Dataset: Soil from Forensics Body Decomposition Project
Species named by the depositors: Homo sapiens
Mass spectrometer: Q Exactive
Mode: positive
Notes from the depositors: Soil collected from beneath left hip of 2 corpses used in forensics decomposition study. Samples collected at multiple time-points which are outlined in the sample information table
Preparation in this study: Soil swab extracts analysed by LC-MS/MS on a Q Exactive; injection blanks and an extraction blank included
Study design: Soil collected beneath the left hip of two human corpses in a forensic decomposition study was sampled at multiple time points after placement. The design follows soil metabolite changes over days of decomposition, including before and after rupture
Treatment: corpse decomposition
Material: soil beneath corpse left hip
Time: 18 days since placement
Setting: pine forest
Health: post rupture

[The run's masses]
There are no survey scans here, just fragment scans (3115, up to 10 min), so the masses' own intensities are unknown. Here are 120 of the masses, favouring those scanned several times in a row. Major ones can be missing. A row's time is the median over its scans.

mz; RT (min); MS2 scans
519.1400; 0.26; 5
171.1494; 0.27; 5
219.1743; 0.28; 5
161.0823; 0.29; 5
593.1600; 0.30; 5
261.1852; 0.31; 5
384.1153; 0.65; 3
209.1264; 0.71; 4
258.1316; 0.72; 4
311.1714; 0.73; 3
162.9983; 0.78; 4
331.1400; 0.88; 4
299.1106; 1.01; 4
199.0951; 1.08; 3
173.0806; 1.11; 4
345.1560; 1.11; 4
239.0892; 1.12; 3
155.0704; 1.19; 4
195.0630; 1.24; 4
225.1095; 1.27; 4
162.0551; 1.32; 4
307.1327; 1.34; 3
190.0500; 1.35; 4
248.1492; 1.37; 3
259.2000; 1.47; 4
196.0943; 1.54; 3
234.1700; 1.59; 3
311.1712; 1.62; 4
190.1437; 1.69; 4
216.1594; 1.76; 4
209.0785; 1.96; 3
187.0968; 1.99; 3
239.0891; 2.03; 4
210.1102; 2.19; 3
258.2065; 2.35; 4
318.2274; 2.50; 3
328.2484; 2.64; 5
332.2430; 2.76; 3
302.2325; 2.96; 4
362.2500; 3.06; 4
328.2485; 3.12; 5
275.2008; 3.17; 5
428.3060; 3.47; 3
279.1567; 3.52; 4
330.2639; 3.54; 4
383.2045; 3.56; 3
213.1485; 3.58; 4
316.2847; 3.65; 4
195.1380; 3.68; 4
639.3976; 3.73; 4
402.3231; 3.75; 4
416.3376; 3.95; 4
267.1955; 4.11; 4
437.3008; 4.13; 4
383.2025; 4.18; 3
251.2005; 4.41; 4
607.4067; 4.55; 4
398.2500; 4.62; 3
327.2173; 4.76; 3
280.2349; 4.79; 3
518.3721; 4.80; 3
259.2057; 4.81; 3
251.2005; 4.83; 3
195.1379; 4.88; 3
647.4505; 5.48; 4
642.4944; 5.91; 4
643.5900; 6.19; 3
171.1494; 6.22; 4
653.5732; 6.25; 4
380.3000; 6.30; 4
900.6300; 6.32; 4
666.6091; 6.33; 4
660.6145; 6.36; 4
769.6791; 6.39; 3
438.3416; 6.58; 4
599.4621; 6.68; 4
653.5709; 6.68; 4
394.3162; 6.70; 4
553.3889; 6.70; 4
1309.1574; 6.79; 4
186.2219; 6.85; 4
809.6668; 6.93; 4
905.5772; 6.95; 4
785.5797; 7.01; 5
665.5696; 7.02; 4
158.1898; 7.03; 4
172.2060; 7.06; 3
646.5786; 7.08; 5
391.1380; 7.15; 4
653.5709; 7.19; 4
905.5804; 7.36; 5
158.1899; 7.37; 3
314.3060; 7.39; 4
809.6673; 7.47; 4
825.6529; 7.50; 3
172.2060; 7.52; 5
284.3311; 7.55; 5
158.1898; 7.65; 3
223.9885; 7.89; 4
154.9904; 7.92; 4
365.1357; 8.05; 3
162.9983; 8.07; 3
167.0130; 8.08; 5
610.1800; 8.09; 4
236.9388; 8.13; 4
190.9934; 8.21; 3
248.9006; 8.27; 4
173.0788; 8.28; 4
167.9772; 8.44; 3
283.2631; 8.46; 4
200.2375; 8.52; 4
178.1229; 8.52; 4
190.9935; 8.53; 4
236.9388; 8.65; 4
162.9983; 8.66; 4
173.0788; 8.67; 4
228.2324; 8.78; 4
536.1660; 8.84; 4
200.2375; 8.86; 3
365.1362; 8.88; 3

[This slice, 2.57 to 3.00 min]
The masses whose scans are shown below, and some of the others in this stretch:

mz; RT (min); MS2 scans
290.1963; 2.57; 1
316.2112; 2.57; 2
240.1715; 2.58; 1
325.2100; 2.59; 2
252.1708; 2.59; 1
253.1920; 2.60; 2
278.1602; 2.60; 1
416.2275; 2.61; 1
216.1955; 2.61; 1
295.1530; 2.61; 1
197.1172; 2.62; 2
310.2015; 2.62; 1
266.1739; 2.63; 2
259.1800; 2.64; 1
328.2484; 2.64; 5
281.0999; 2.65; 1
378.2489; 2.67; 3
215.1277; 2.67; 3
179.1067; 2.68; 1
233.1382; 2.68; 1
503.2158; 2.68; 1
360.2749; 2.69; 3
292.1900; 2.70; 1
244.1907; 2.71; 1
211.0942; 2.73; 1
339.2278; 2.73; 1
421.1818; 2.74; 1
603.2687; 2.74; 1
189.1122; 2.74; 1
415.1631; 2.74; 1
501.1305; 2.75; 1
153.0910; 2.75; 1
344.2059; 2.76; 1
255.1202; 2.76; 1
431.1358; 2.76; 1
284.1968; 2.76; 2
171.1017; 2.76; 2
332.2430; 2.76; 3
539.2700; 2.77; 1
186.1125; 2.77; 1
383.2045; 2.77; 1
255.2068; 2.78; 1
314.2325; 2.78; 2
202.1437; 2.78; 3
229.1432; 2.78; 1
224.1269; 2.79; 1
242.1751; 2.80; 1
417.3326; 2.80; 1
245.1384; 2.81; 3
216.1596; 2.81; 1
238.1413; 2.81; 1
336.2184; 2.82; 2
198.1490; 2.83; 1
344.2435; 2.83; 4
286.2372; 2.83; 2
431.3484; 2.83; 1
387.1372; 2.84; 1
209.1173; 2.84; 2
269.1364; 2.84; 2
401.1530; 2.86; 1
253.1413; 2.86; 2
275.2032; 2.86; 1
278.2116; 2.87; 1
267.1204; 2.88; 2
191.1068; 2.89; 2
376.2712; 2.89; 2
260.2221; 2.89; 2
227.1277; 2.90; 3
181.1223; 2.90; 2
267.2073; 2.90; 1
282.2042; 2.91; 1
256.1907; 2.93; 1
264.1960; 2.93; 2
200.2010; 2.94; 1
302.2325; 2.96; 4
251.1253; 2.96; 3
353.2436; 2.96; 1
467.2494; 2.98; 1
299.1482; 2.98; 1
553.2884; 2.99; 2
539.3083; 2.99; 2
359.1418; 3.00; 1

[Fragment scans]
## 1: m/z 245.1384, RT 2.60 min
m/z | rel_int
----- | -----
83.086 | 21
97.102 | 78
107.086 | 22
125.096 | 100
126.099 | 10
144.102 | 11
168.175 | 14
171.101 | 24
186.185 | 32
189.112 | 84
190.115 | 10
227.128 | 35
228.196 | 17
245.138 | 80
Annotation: Ion formula C12H21O5+; adduct and structure open.
Peak assignments: 83.086 C6H11+ | 97.102 C7H13+ | 107.086 C8H11+ | 171.101 C9H15O3+ (loss of C3H6O2) | 189.112 C9H17O4+ (loss of C3H4O) | 227.128 C12H19O4+ (loss of H2O) | 245.138 C12H21O5+ precursor

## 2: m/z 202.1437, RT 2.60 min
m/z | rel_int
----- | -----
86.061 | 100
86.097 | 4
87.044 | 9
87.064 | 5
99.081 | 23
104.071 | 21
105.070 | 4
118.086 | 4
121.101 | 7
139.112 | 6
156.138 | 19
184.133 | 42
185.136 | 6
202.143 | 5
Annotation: Ion formula C10H20NO3+; adduct and structure open.
Peak assignments: 86.061 C4H8NO+ | 87.044 C4H7O2+ | 99.081 C6H11O+ | 104.071 C4H10NO2+ (loss of C6H10O) | 105.070 C8H9+ | 118.086 C5H12NO2+ (loss of C5H8O) | 139.112 C9H15O+ (loss of CH5NO2) | 156.138 C9H18NO+ (loss of CH2O2) | 184.133 C10H18NO2+ (loss of H2O) | 202.143 C10H20NO3+ precursor

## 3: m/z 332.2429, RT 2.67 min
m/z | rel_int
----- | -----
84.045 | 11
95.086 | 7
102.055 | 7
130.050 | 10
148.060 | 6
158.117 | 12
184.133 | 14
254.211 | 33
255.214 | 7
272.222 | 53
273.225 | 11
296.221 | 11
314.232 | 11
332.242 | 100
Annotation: Likely formula C17H33NO5 ([M+H]+, ion C17H34NO5+).
Peak assignments: 84.045 C4H6NO+ | 95.086 C7H11+ | 102.055 C4H8NO2+ | 130.050 C5H8NO3+ | 148.060 C5H10NO4+ | 158.117 C8H16NO2+ | 184.133 C10H18NO2+ | 254.211 C15H28NO2+ (loss of C2H6O3) | 272.222 C15H30NO3+ (loss of C2H4O2) | 296.221 C17H30NO3+ (loss of 2 H2O) | 332.242 C17H34NO5+ precursor

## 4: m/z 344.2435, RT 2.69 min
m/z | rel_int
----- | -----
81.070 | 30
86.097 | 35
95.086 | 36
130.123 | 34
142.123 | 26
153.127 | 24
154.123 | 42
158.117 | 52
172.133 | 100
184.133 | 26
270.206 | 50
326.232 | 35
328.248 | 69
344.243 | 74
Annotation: Tentative composition C18H34NO5+.
Peak assignments: 81.070 C6H9+ | 86.097 C5H12N+ | 95.086 C7H11+ | 130.123 C7H16NO+ | 142.123 C8H16NO+ | 153.127 C10H17O+ | 154.123 C9H16NO+ | 158.117 C8H16NO2+ | 172.133 C9H18NO2+ | 184.133 C10H18NO2+ | 270.206 C15H28NO3+ (loss of C3H6O2) | 326.232 C18H32NO4+ (loss of H2O) | 344.243 C18H34NO5+ precursor

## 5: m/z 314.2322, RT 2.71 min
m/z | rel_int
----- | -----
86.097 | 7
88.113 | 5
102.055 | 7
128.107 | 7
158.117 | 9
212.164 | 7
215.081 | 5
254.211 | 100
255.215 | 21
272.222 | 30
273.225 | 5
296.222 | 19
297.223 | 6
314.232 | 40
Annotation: Elutes with scan 3, and the two masses fit one molecule, C17H33NO5, as [M+H]+ there and [M+H-H2O]+ here. So this ion is probably C17H32NO4+.
Peak assignments: 86.097 C5H12N+ | 88.113 C5H14N+ | 102.055 C4H8NO2+ | 128.107 C7H14NO+ | 158.117 C8H16NO2+ | 212.164 C12H22NO2+ | 254.211 C15H28NO2+ (loss of C2H4O2) | 272.222 C15H30NO3+ (loss of C2H2O) | 296.222 C17H30NO3+ (loss of H2O) | 314.232 C17H32NO4+ precursor

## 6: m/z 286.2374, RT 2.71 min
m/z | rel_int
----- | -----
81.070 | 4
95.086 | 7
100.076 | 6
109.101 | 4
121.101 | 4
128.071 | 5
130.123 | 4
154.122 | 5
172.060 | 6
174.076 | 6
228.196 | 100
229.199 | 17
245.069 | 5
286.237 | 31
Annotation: Likely formula C16H31NO3 ([M+H]+, ion C16H32NO3+).
Peak assignments: 81.070 C6H9+ | 95.086 C7H11+ | 100.076 C5H10NO+ | 109.101 C8H13+ | 128.071 C6H10NO2+ | 130.123 C7H16NO+ | 154.122 C9H16NO+ | 228.196 C13H26NO2+ (loss of C3H6O) | 286.237 C16H32NO3+ precursor

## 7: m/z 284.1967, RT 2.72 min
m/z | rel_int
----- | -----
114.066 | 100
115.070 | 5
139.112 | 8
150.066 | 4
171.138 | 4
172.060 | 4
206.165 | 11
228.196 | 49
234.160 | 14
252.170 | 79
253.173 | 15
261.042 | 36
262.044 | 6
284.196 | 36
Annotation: Tentative composition C14H26N3O3+.
Peak assignments: 114.066 C4H8N3O+ | 139.112 C9H15O+ | 150.066 C7H8N3O+ | 171.138 C10H19O2+ | 206.165 C12H20N3+ (loss of C2H6O3) | 228.196 C13H26NO2+ (loss of CN2O) | 234.160 C13H20N3O+ | 252.170 C13H22N3O2+ (loss of CH4O) | 284.196 C14H26N3O3+ precursor

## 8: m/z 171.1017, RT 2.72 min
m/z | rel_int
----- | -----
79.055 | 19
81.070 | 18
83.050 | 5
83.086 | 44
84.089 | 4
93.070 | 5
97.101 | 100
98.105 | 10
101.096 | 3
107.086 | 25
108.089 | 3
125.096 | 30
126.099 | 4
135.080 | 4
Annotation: Ion formula C9H15O3+; adduct and structure open.
Peak assignments: 79.055 C6H7+ (loss of C3H8O3) | 81.070 C6H9+ (loss of C3H6O3) | 83.050 C5H7O+ (loss of C4H8O2) | 83.086 C6H11+ (loss of C3H4O3) | 93.070 C7H9+ (loss of C2H6O3) | 97.101 C7H13+ (loss of C2H2O3) | 107.086 C8H11+ (loss of CH2O2 + H2O)

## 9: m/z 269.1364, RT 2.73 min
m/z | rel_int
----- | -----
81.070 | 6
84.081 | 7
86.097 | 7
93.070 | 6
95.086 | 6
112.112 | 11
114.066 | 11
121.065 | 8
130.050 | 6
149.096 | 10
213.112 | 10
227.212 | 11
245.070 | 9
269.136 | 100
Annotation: By mass alone: 149.096 C10H13O+, 114.066 C4H8N3O+, 112.112 C7H14N+, 95.086 C7H11+, 93.070 C7H9+, 86.097 C5H12N+, 84.081 C5H10N+, 81.070 C6H9+.

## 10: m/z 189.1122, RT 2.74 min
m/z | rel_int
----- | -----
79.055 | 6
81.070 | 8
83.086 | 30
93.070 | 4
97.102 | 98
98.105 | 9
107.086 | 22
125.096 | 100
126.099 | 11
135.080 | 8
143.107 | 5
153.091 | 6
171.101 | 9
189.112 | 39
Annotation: Level 2: Azelaic acid | C9H16O4 | [M+H]+ | O=C(O)CCCCCCCC(=O)O In shorthand, FA 9:1;O2.
Peak assignments: 79.055 C6H7+ | 81.070 C6H9+ | 83.086 C6H11+ | 93.070 C7H9+ | 97.102 C7H13+ (loss of C2H4O4) | 107.086 C8H11+ | 135.080 C9H11O+ (loss of 3 H2O) | 143.107 C8H15O2+ (loss of CH2O2) | 153.091 C9H13O2+ (loss of 2 H2O) | 171.101 C9H15O3+ (loss of H2O) | 189.112 C9H17O4+ precursor

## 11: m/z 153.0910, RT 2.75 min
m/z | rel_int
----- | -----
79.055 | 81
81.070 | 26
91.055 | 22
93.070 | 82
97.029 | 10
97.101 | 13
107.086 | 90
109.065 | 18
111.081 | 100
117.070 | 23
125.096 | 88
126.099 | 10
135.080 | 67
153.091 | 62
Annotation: Appears at about the same time as scan 10, and together they fit one molecule, C9H16O4, as [M+H]+ there and [M+H-2H2O]+ here. The ion is then C9H13O2+.
Peak assignments: 79.055 C6H7+ (loss of C3H6O2) | 81.070 C6H9+ (loss of C3H4O2) | 91.055 C7H7+ (loss of C2H6O2) | 93.070 C7H9+ (loss of C2H4O2) | 97.029 C5H5O2+ (loss of C4H8) | 97.101 C7H13+ (loss of C2O2) | 107.086 C8H11+ (loss of CH2O2) | 109.065 C7H9O+ (loss of C2H4O) | 111.081 C7H11O+ (loss of C2H2O) | 117.070 C9H9+ (loss of 2 H2O) | 135.080 C9H11O+ (loss of H2O) | 153.091 C9H13O2+ precursor

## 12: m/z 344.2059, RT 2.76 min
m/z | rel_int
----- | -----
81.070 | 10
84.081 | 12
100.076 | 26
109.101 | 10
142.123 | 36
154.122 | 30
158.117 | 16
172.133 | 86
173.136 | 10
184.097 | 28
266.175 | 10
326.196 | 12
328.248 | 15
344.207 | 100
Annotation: Tentative composition C17H30NO6+.
Peak assignments: 81.070 C6H9+ | 84.081 C5H10N+ | 100.076 C5H10NO+ | 109.101 C8H13+ | 142.123 C8H16NO+ | 154.122 C9H16NO+ | 158.117 C8H16NO2+ | 172.133 C9H18NO2+ | 184.097 C9H14NO3+ | 266.175 C15H24NO3+ (loss of C2H6O3) | 326.196 C17H28NO5+ (loss of H2O) | 344.207 C17H30NO6+ precursor

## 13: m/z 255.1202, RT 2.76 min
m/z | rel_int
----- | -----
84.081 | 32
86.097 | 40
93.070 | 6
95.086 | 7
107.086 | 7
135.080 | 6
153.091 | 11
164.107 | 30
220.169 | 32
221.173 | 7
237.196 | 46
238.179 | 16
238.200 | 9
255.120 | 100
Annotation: By mass alone: 95.086 C7H11+, 93.070 C7H9+, 86.097 C5H12N+, 84.081 C5H10N+.

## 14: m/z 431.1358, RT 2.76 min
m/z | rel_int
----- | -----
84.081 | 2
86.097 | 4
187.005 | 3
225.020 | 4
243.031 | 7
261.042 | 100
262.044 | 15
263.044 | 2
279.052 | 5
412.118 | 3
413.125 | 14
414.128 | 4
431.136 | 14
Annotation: Mass differences fit H2O to 413.125. Candidate ion formulas, none certain: C18H24N4NaO5S+, score 0.11.

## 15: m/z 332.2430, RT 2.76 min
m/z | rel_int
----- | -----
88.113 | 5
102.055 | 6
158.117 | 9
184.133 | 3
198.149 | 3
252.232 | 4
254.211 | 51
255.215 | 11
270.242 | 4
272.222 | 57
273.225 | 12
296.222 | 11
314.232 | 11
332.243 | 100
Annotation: Likely formula C17H33NO5 ([M+H]+, ion C17H34NO5+).
Peak assignments: 88.113 C5H14N+ | 102.055 C4H8NO2+ | 158.117 C8H16NO2+ | 184.133 C10H18NO2+ | 198.149 C11H20NO2+ | 252.232 C16H30NO+ (loss of CH4O4) | 254.211 C15H28NO2+ (loss of C2H6O3) | 270.242 C16H32NO2+ (loss of CH2O3) | 272.222 C15H30NO3+ (loss of C2H4O2) | 296.222 C17H30NO3+ (loss of 2 H2O) | 314.232 C17H32NO4+ (loss of H2O) | 332.243 C17H34NO5+ precursor

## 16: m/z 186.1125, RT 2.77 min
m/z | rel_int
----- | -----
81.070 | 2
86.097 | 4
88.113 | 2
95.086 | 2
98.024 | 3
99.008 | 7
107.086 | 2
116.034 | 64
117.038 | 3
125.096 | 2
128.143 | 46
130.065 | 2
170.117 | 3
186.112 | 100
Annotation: Likely formula C9H15NO3 ([M+H]+, ion C9H16NO3+).
Peak assignments: 86.097 C5H12N+ | 98.024 C4H4NO2+ (loss of C5H12O) | 99.008 C4H3O3+ (loss of C5H13N) | 116.034 C4H6NO3+ (loss of C5H10) | 186.112 C9H16NO3+ precursor
Structure candidates for C9H15NO3 [M+H]+, most likely first: 4-(2-methylbutylamino)-4-oxobut-2-enoic acid, CCC(C)CNC(=O)C=CC(=O)O, p=0.18 | not listed, p=0.82

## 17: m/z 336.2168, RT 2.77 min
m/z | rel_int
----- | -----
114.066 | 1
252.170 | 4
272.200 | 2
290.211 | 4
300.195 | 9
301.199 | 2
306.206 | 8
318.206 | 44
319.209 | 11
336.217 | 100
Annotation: Likely formula C19H29NO4 ([M+H]+, ion C19H30NO4+).
Peak assignments: 272.200 C18H26NO+ (loss of CH2O2 + H2O) | 290.211 C18H28NO2+ (loss of CH2O2) | 300.195 C19H26NO2+ (loss of 2 H2O) | 306.206 C18H28NO3+ (loss of CH2O) | 318.206 C19H28NO3+ (loss of H2O) | 336.217 C19H30NO4+ precursor
Structure candidates for C19H29NO4 [M+H]+, most likely first: Cinnabaramide A, CCCCCCC1C(=O)NC2(C(O)C3C=CCCC3)C(=O)OC12C, p=0.28 | not listed, p=0.72

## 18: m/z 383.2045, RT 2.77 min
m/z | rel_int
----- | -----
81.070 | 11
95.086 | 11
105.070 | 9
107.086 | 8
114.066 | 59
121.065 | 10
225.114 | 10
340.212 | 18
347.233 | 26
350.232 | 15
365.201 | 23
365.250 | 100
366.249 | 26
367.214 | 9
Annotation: By mass alone: 121.065 C8H9O+, 114.066 C4H8N3O+, 107.086 C8H11+, 105.070 C8H9+, 95.086 C7H11+, 81.070 C6H9+.

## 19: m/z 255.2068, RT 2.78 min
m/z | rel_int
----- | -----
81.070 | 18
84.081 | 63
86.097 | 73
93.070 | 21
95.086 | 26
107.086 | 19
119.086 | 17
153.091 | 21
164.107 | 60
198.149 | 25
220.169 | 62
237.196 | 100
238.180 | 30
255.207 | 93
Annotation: Ion formula C14H27N2O2+; adduct and structure open.
Peak assignments: 81.070 C6H9+ | 84.081 C5H10N+ | 86.097 C5H12N+ | 93.070 C7H9+ | 95.086 C7H11+ | 107.086 C8H11+ | 119.086 C9H11+ | 153.091 C9H13O2+ | 198.149 C11H20NO2+ (loss of C3H7N) | 220.169 C14H22NO+ (loss of H2O + NH3) | 237.196 C14H25N2O+ (loss of H2O) | 238.180 C14H24NO2+ (loss of NH3) | 255.207 C14H27N2O2+ precursor

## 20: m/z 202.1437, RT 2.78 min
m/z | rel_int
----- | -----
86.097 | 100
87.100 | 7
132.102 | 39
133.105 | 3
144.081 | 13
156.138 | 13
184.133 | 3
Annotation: Ion formula C10H20NO3+; adduct and structure open.
Peak assignments: 86.097 C5H12N+ | 132.102 C6H14NO2+ (loss of C4H6O) | 156.138 C9H18NO+ (loss of CH2O2)

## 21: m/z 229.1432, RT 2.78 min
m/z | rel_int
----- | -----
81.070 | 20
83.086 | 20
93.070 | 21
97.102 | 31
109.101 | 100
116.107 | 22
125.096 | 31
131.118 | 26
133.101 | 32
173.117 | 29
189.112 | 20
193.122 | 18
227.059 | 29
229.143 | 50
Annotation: Formula only (level 4): ion C12H21O4+; adduct uncertain.
Peak assignments: 81.070 C6H9+ | 83.086 C6H11+ | 93.070 C7H9+ | 97.102 C7H13+ | 109.101 C8H13+ | 173.117 C9H17O3+ (loss of C3H4O) | 189.112 C9H17O4+ (loss of C3H4) | 193.122 C12H17O2+ (loss of 2 H2O) | 229.143 C12H21O4+ precursor

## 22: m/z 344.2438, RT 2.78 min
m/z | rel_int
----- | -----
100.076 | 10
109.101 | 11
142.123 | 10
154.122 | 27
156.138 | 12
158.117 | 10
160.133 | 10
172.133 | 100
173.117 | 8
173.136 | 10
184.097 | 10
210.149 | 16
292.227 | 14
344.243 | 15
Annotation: Tentative composition C18H34NO5+.
Peak assignments: 100.076 C5H10NO+ | 109.101 C8H13+ | 142.123 C8H16NO+ | 154.122 C9H16NO+ | 156.138 C9H18NO+ | 158.117 C8H16NO2+ | 160.133 C8H18NO2+ | 172.133 C9H18NO2+ | 173.117 C9H17O3+ | 184.097 C9H14NO3+ | 210.149 C12H20NO2+ | 344.243 C18H34NO5+ precursor

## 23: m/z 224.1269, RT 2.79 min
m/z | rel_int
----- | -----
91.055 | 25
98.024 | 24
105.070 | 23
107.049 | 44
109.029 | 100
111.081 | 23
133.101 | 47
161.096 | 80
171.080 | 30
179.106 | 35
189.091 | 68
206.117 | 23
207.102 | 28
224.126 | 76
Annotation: Mass differences fit NH3 to 207.102, H2O to 206.117, H2O + NH3 to 189.091, CH3NO to 179.106. By mass alone: 111.081 C7H11O+, 109.029 C6H5O2+, 107.049 C7H7O+, 105.070 C8H9+, 98.024 C4H4NO2+, 91.055 C7H7+.

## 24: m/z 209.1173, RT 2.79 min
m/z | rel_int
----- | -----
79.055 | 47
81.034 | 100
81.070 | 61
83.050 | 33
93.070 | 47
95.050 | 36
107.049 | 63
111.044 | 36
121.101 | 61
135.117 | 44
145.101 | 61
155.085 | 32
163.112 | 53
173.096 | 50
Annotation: Ion formula C12H17O3+; adduct and structure open.
Peak assignments: 79.055 C6H7+ | 81.034 C5H5O+ | 81.070 C6H9+ | 83.050 C5H7O+ | 93.070 C7H9+ | 95.050 C6H7O+ | 107.049 C7H7O+ | 111.044 C6H7O2+ (loss of C6H10O) | 145.101 C11H13+ (loss of CH2O2 + H2O) | 155.085 C12H11+ (loss of 3 H2O) | 163.112 C11H15O+ (loss of CH2O2) | 173.096 C12H13O+ (loss of 2 H2O)

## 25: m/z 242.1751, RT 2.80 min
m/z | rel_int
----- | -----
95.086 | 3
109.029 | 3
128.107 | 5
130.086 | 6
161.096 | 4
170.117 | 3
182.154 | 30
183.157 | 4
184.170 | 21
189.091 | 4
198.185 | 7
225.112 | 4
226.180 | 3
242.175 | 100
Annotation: Ion formula C13H24NO3+; adduct and structure open.
Peak assignments: 95.086 C7H11+ | 109.029 C6H5O2+ | 128.107 C7H14NO+ | 130.086 C6H12NO2+ | 161.096 C11H13O+ | 170.117 C9H16NO2+ (loss of C4H8O) | 182.154 C11H20NO+ (loss of C2H4O2) | 184.170 C11H22NO+ (loss of C2H2O2) | 198.185 C12H24NO+ (loss of CO2) | 242.175 C13H24NO3+ precursor

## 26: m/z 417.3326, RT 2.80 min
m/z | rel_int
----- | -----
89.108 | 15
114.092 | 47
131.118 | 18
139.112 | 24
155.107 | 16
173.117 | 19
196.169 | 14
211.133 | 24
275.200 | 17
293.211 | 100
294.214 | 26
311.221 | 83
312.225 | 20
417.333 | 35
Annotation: By mass alone: 173.117 C9H17O3+, 131.118 C6H15N2O+, 114.092 C6H12NO+, 89.108 C4H13N2+. Candidate ion formulas, none certain: C22H45N2O5+, score 0.49.

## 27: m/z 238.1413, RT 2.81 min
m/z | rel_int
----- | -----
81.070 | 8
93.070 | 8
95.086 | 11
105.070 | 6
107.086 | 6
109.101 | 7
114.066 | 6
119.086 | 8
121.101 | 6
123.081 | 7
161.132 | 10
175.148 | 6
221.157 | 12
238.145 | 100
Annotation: By mass alone: 109.101 C8H13+, 95.086 C7H11+, 81.070 C6H9+.

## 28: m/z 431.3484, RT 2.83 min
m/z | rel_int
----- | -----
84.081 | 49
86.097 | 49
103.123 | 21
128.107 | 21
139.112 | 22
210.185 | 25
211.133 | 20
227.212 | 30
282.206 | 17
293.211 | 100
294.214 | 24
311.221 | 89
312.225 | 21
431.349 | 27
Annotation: Candidate ion formulas, none certain: C23H47N2O5+, score 0.57. If right, neutral C23H46N2O5, [M+H]+. Under C23H47N2O5+: peaks explained: 227.212 C13H27N2O+, 211.133 C12H19O3+, 210.185 C13H24NO+, 139.112 C9H15O+, 128.107 C7H14NO+, 103.123 C5H15N2+, 86.097 C5H12N+, 84.081 C5H10N+.

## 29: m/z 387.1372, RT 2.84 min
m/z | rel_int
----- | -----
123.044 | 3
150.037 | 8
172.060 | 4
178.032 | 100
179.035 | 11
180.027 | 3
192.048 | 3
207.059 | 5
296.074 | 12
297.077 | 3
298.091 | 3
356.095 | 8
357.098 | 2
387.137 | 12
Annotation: Likely CNCCN1C(=O)C(OC(C)=O)C(c2ccc(O)cc2)Sc2ccccc21 (C20H22N2O4S, [M+H]+).
Peak assignments: 150.037 C8H8NS+ | 172.060 C7H10NO4+ | 178.032 C9H8NOS+ | 207.059 C10H11N2OS+ | 296.074 C17H14NO2S+ (loss of C3H9NO2) | 356.095 C19H18NO4S+ (loss of CH5N) | 387.137 C20H23N2O4S+ precursor
Structure candidates for C20H22N2O4S [M+H]+, most likely first: CNCCN1C(=O)C(OC(C)=O)C(c2ccc(O)cc2)Sc2ccccc21, p=0.75 | not listed, p=0.25

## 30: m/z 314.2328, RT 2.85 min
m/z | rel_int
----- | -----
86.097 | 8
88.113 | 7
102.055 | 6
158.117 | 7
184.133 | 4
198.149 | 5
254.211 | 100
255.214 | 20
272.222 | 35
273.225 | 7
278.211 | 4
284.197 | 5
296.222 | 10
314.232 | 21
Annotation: Comes out with scan 3, and together they fit one molecule, C17H33NO5, as [M+H]+ there and [M+H-H2O]+ here. The ion is then C17H32NO4+.
Peak assignments: 86.097 C5H12N+ | 88.113 C5H14N+ | 102.055 C4H8NO2+ | 158.117 C8H16NO2+ | 184.133 C10H18NO2+ | 198.149 C11H20NO2+ | 254.211 C15H28NO2+ (loss of C2H4O2) | 272.222 C15H30NO3+ (loss of C2H2O) | 278.211 C17H28NO2+ (loss of 2 H2O) | 296.222 C17H30NO3+ (loss of H2O) | 314.232 C17H32NO4+ precursor

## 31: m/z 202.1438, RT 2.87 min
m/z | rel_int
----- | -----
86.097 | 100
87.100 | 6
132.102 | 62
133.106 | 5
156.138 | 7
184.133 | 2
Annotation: Ion formula C10H20NO3+; adduct and structure open.
Peak assignments: 86.097 C5H12N+ | 132.102 C6H14NO2+ (loss of C4H6O) | 156.138 C9H18NO+ (loss of CH2O2)

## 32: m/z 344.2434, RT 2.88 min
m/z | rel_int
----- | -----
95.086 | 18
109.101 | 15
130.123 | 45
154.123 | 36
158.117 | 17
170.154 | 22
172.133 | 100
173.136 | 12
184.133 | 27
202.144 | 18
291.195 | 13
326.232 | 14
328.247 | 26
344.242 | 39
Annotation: Ion formula C18H34NO5+; adduct and structure open.
Peak assignments: 95.086 C7H11+ | 109.101 C8H13+ | 130.123 C7H16NO+ | 154.123 C9H16NO+ | 158.117 C8H16NO2+ | 170.154 C10H20NO+ | 172.133 C9H18NO2+ | 184.133 C10H18NO2+ | 202.144 C10H20NO3+ | 326.232 C18H32NO4+ (loss of H2O) | 344.242 C18H34NO5+ precursor

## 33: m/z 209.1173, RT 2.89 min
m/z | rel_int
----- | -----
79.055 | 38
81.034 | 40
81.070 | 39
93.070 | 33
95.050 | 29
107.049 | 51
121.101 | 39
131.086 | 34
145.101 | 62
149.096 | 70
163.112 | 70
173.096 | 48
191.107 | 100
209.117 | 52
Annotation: Ion formula C12H17O3+; adduct and structure open.
Peak assignments: 79.055 C6H7+ | 81.034 C5H5O+ | 81.070 C6H9+ | 93.070 C7H9+ | 95.050 C6H7O+ | 107.049 C7H7O+ | 131.086 C10H11+ (loss of C2H6O3) | 145.101 C11H13+ (loss of CH2O2 + H2O) | 149.096 C10H13O+ (loss of C2H4O2) | 163.112 C11H15O+ (loss of CH2O2) | 173.096 C12H13O+ (loss of 2 H2O) | 191.107 C12H15O2+ (loss of H2O) | 209.117 C12H17O3+ precursor

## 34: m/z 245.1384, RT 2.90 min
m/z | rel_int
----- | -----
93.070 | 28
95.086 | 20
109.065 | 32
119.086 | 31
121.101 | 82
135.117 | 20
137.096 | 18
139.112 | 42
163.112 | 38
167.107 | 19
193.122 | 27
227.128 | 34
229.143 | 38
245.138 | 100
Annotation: Ion formula C12H21O5+; adduct and structure open.
Peak assignments: 93.070 C7H9+ | 95.086 C7H11+ | 109.065 C7H9O+ | 119.086 C9H11+ | 137.096 C9H13O+ | 139.112 C9H15O+ | 163.112 C11H15O+ | 167.107 C10H15O2+ (loss of C2H6O3) | 227.128 C12H19O4+ (loss of H2O) | 245.138 C12H21O5+ precursor

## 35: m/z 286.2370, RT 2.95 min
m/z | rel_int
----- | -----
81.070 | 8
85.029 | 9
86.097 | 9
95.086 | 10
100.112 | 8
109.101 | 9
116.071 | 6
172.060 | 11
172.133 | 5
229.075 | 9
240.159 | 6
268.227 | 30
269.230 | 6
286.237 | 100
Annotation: Tentative composition C16H32NO3+.
Peak assignments: 81.070 C6H9+ | 85.029 C4H5O2+ | 86.097 C5H12N+ | 95.086 C7H11+ | 100.112 C6H14N+ | 109.101 C8H13+ | 116.071 C5H10NO2+ | 172.133 C9H18NO2+ | 268.227 C16H30NO2+ (loss of H2O) | 286.237 C16H32NO3+ precursor

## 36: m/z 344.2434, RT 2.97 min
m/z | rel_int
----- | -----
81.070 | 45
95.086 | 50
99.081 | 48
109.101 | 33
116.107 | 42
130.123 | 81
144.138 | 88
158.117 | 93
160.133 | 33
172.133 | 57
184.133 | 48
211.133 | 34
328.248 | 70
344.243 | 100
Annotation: Tentative composition C18H34NO5+.
Peak assignments: 81.070 C6H9+ | 95.086 C7H11+ | 99.081 C6H11O+ | 109.101 C8H13+ | 116.107 C6H14NO+ | 130.123 C7H16NO+ | 144.138 C8H18NO+ | 158.117 C8H16NO2+ | 160.133 C8H18NO2+ | 172.133 C9H18NO2+ | 184.133 C10H18NO2+ | 211.133 C12H19O3+ | 344.243 C18H34NO5+ precursor

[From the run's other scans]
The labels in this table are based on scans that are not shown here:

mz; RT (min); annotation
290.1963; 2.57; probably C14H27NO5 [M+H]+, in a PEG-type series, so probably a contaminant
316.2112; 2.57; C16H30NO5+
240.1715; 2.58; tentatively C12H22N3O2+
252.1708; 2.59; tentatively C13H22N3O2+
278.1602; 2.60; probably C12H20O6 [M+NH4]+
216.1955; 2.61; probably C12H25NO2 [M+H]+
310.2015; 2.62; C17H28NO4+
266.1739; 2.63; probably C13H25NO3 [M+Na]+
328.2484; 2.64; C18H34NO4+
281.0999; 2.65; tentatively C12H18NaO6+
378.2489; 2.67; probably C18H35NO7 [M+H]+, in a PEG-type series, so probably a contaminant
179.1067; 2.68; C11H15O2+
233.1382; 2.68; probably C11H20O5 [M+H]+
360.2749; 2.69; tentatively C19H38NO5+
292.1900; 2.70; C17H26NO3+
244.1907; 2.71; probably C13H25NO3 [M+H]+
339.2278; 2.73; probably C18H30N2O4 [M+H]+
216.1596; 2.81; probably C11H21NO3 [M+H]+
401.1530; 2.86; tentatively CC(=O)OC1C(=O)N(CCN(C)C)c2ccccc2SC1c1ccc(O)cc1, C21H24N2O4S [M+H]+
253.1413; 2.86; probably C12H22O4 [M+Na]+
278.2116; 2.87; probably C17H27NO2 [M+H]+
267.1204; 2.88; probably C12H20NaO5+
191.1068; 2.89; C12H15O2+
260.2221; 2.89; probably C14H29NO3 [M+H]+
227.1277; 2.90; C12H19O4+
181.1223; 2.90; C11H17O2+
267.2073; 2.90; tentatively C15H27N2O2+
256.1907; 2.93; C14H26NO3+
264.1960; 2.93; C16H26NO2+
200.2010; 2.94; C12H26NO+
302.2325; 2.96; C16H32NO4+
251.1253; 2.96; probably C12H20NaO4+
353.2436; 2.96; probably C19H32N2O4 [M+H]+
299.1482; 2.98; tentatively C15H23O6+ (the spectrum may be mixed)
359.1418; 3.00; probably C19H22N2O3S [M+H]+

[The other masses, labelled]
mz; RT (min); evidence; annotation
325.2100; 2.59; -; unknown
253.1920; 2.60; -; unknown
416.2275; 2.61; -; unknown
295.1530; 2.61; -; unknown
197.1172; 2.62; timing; probably [M+H-2H2O]+ of the molecule that gives 233.1382 (C11H20O5)
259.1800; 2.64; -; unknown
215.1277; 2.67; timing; probably [M+H-H2O]+ of the molecule that gives 233.1382 (C11H20O5)
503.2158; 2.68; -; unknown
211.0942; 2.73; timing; probably [M+Na]+ of the molecule that gives 189.1122 (putatively Azelaic acid)
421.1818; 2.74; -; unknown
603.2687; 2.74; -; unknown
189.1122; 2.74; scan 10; putatively Azelaic acid, C9H16O4 [M+H]+
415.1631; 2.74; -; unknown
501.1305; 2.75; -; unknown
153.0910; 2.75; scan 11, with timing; probably [M+H-2H2O]+ of the molecule that gives 189.1122 (putatively Azelaic acid)
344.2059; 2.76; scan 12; tentatively C17H30NO6+
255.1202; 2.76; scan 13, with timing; probably [M+Na]+ of the molecule that gives 233.1382 (C11H20O5)
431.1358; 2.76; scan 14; unknown
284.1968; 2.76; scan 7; tentatively C14H26N3O3+
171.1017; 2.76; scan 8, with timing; probably [M+H-H2O]+ of the molecule that gives 189.1122 (putatively Azelaic acid)
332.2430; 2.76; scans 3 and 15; probably C17H33NO5 [M+H]+
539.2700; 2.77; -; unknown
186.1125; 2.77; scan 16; probably C9H15NO3 [M+H]+
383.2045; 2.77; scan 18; unknown
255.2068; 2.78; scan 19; C14H27N2O2+
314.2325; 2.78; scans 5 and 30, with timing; probably [M+H-H2O]+ of the molecule that gives 332.2430 (C17H33NO5)
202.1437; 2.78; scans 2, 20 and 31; C10H20NO3+
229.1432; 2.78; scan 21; C12H21O4+
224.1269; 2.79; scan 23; unknown
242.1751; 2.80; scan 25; C13H24NO3+
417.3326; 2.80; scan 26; unknown
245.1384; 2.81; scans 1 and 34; C12H21O5+
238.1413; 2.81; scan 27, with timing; probably [M+Na]+ of the molecule that gives 216.1596 (C11H21NO3)
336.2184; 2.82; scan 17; probably C19H29NO4 [M+H]+
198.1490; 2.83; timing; probably [M+H-H2O]+ of the molecule that gives 216.1596 (C11H21NO3)
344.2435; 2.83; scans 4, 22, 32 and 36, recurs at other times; tentatively C18H34NO5+ (perhaps background, or a peak's tail)
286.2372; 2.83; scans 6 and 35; probably C16H31NO3 [M+H]+
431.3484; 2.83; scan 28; unknown
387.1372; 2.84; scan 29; likely CNCCN1C(=O)C(OC(C)=O)C(c2ccc(O)cc2)Sc2ccccc21, C20H22N2O4S [M+H]+
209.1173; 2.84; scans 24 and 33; C12H17O3+
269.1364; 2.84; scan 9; unknown
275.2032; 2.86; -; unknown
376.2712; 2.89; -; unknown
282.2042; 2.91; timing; probably [M+Na]+ of the molecule that gives 260.2221 (C14H29NO3)
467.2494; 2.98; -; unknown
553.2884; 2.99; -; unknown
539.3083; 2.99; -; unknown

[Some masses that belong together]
- At 2.68 min, 4 masses probably come from one molecule, C11H20O5: 233.1382 [M+H]+, 255.1202 [M+Na]+, 215.1277 [M+H-H2O]+ and 197.1172 [M+H-2H2O]+.
- At 2.74 min, 4 masses probably come from one molecule, putatively Azelaic acid (C9H16O4): 189.1122 [M+H]+, 211.0942 [M+Na]+, 171.1017 [M+H-H2O]+ and 153.0910 [M+H-2H2O]+.
- At 2.76 min, 2 masses probably come from one molecule, C17H33NO5: 332.2430 [M+H]+ and 314.2325 [M+H-H2O]+.
- At 2.81 min, 3 masses probably come from one molecule, C11H21NO3: 216.1596 [M+H]+, 238.1413 [M+Na]+ and 198.1490 [M+H-H2O]+.
- At 2.89 min, 2 masses probably come from one molecule, C14H29NO3: 260.2221 [M+H]+ and 282.2042 [M+Na]+.